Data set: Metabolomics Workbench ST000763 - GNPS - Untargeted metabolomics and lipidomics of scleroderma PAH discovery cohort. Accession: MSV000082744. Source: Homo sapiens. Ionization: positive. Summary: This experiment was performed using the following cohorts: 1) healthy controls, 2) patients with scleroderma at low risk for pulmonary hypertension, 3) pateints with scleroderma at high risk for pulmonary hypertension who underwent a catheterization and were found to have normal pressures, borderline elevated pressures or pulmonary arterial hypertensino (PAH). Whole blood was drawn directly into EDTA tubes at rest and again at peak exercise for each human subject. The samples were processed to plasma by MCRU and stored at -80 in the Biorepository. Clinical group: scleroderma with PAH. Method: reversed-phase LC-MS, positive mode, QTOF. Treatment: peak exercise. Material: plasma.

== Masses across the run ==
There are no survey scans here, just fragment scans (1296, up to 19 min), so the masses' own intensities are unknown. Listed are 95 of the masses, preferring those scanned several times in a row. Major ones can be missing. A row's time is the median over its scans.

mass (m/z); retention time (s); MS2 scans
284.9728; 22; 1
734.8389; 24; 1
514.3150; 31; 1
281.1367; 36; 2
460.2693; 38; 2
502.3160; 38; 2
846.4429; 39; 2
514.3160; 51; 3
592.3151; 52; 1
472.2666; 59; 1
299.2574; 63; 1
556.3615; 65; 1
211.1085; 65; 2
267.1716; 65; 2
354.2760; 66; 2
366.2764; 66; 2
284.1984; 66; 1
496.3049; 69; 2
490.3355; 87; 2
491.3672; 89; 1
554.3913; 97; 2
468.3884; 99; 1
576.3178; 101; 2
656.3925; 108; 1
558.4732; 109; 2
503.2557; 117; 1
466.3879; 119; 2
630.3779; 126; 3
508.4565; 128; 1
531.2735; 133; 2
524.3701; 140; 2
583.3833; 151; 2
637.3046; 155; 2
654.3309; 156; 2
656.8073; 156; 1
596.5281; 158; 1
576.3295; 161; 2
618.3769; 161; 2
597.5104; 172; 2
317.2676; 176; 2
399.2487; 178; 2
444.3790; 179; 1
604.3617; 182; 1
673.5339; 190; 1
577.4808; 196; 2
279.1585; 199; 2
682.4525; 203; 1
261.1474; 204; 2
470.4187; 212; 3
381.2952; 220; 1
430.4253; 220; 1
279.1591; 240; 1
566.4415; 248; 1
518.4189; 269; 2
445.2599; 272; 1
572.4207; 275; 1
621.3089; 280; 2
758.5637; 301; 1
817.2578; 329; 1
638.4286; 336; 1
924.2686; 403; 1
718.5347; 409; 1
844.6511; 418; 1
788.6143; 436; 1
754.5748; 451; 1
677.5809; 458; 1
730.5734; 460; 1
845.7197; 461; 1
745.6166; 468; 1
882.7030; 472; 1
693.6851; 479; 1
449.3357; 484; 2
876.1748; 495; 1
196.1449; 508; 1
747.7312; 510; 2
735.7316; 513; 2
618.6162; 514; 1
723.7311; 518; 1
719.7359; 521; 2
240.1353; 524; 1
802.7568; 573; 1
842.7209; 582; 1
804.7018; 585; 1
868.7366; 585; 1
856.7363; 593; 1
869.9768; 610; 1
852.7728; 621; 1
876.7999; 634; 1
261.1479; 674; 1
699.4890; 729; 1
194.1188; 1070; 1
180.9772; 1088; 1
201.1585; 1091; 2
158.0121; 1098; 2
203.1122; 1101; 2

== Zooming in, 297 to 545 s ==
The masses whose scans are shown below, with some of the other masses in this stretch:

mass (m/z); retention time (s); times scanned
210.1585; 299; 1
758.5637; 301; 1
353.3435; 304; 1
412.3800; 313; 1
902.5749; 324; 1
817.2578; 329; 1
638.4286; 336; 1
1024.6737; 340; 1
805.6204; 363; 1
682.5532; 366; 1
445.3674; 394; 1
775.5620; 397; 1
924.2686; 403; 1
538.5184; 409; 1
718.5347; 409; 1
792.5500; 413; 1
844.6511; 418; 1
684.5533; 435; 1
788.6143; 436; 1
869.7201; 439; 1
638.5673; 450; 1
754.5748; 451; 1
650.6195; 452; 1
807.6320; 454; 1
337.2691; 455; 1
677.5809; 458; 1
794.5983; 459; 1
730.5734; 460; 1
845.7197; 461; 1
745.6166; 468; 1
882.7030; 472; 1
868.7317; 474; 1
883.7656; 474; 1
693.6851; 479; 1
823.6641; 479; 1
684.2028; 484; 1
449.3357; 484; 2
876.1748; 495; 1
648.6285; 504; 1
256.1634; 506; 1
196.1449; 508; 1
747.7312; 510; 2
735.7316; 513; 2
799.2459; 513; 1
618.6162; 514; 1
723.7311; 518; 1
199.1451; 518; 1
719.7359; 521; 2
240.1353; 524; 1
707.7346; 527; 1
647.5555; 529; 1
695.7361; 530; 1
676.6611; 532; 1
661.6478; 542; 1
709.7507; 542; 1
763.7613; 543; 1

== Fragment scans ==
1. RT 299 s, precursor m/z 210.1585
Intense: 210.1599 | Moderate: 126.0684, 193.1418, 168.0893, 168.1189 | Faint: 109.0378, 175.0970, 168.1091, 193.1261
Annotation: Ion formula probably C11H20N3O+. A better scan would help confirm this.

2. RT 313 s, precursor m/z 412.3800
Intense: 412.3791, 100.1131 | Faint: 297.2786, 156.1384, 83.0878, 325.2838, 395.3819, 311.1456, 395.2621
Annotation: Ion formula probably C25H50NO3+. A better scan would help confirm this.

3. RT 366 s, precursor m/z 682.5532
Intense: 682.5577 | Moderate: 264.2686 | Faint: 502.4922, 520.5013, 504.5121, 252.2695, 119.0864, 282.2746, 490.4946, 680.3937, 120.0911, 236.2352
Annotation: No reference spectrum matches. No confident formula. Precursor loses C6H10O5 to 520.5013, C6H12O6 to 502.4922.

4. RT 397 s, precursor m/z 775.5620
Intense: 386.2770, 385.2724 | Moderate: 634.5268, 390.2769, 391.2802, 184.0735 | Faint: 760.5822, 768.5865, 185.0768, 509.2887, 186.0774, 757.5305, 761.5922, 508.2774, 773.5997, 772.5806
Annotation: Ion formula probably C46H80O7P+. This ion alone may not settle the call.

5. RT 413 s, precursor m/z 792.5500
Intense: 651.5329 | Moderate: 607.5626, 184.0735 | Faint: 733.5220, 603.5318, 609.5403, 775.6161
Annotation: The ion is C45H79NO8P+.

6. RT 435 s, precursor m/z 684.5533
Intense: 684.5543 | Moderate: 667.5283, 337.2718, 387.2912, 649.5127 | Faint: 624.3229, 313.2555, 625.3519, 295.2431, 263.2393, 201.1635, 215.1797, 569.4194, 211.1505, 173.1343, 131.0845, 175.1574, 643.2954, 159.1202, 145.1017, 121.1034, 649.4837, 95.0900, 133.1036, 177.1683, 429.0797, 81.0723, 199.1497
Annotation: C43H74NO5+; most likely C43H70O5 as [M+NH4]+. No structure assigned. A better scan would help confirm this.

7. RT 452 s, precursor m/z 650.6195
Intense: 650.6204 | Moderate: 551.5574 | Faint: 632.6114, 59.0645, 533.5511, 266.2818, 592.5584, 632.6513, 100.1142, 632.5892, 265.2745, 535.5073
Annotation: Likely inorganic or metal-containing ion.

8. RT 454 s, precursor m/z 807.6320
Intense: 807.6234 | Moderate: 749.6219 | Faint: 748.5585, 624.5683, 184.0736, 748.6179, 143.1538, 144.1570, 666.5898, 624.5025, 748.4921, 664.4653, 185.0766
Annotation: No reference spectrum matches. No confident formula. Precursor loses C3H9N to 748.5585. Low-mass fragments fit 143.1538 C8H19N2+.

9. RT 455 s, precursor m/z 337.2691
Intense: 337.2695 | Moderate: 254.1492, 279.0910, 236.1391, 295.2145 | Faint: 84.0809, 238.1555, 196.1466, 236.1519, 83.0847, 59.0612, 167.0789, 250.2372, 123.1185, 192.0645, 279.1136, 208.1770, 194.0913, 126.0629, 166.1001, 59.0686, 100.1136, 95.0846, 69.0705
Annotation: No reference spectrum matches. No confident formula. Low-mass fragments fit 84.0809 C5H10N+, 83.0847 C6H11+.

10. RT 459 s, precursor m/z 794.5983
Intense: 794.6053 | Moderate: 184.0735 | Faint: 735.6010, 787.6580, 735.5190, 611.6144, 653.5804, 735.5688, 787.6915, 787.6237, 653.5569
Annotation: Ion formula probably C44H86NNaO7P+. A better scan would help confirm this.

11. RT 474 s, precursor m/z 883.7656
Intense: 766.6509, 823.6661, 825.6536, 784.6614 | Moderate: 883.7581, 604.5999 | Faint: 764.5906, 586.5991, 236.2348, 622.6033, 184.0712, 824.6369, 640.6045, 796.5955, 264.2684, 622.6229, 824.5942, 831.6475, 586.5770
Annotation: A weak lead: HexCer 46:2;O2, C52H99NO8, [M+NH4]+.

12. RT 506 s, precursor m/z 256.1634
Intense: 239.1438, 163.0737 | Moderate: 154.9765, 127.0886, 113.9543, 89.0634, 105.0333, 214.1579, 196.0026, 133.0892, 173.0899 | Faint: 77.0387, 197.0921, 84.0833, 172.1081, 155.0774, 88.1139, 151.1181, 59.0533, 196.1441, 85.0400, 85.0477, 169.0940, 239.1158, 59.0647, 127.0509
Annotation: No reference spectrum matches. No confident formula.

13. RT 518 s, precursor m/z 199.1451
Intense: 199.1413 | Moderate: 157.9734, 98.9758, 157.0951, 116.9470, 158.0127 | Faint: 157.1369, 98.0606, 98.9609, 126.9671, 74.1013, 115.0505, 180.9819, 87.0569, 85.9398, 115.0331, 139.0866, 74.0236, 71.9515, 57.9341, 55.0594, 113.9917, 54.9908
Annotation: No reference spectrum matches. No confident formula. Low-mass fragments fit 139.0866 C7H11N2O+, 98.0606 C5H8NO+, 74.0236 C2H4NO2+.

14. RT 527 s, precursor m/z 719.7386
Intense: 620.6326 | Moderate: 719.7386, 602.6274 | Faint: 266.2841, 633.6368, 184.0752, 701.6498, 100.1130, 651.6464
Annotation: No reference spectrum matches. Ranked ion formulas (unconfirmed): C47H95N2O2+ 0.36.

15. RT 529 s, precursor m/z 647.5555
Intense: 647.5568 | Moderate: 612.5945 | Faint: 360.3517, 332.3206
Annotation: Ion formula probably C39H76NaO5+.

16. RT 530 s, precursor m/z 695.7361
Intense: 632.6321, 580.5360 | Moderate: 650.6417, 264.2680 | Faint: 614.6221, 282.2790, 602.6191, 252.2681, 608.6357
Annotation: Likely inorganic or metal-containing ion.

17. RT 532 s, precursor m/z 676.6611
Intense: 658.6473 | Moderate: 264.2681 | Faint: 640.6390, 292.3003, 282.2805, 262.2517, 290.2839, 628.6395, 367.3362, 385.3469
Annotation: A weak lead: Cer 44:2;O2, C44H85NO3, [M+H]+.

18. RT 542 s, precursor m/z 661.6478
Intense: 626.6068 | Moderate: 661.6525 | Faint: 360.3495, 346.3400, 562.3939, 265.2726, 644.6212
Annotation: Ion formula probably C44H85O3+. This ion alone may not settle the call.

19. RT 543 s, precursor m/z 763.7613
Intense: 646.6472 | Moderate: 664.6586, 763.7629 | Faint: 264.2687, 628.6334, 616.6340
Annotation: C49H99N2O3+; most likely C49H95NO3 as [M+NH4]+. No structure assigned.

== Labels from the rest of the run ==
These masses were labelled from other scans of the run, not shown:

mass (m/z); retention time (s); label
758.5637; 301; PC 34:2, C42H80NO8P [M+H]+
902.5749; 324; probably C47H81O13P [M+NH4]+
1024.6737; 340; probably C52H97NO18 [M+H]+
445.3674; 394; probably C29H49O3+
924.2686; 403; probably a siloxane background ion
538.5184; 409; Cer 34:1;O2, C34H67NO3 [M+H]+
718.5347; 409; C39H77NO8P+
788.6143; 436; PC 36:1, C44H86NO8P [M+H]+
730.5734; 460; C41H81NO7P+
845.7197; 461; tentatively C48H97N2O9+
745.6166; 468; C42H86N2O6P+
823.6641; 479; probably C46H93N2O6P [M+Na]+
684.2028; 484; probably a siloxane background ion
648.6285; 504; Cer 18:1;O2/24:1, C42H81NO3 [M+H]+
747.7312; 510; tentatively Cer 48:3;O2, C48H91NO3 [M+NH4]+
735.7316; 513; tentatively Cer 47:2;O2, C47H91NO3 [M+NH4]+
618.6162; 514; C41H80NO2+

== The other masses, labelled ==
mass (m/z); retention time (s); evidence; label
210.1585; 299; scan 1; tentatively C11H20N3O+
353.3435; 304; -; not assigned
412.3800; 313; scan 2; tentatively C25H50NO3+
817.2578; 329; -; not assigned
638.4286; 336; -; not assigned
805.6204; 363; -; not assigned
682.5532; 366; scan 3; not assigned
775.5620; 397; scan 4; tentatively C46H80O7P+
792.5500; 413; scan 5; probably C45H79NO8P+
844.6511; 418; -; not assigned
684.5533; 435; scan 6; probably C43H70O5 [M+NH4]+
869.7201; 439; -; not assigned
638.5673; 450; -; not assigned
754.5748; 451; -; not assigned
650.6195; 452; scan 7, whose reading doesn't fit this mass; not assigned
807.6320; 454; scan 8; not assigned
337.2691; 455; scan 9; not assigned
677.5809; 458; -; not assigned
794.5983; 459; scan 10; tentatively C44H86NNaO7P+
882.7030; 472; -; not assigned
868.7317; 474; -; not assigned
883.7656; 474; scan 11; tentatively HexCer 46:2;O2, C52H99NO8 [M+NH4]+
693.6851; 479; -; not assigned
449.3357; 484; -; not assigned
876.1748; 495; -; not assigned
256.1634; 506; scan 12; not assigned
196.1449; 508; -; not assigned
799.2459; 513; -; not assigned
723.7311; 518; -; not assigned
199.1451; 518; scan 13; not assigned
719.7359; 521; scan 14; not assigned
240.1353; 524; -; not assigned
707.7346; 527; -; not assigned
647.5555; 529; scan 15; tentatively C39H76NaO5+
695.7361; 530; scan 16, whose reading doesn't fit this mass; not assigned
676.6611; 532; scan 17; tentatively Cer 44:2;O2, C44H85NO3 [M+H]+
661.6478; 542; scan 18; tentatively C44H85O3+
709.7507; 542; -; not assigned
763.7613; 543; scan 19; probably C49H95NO3 [M+NH4]+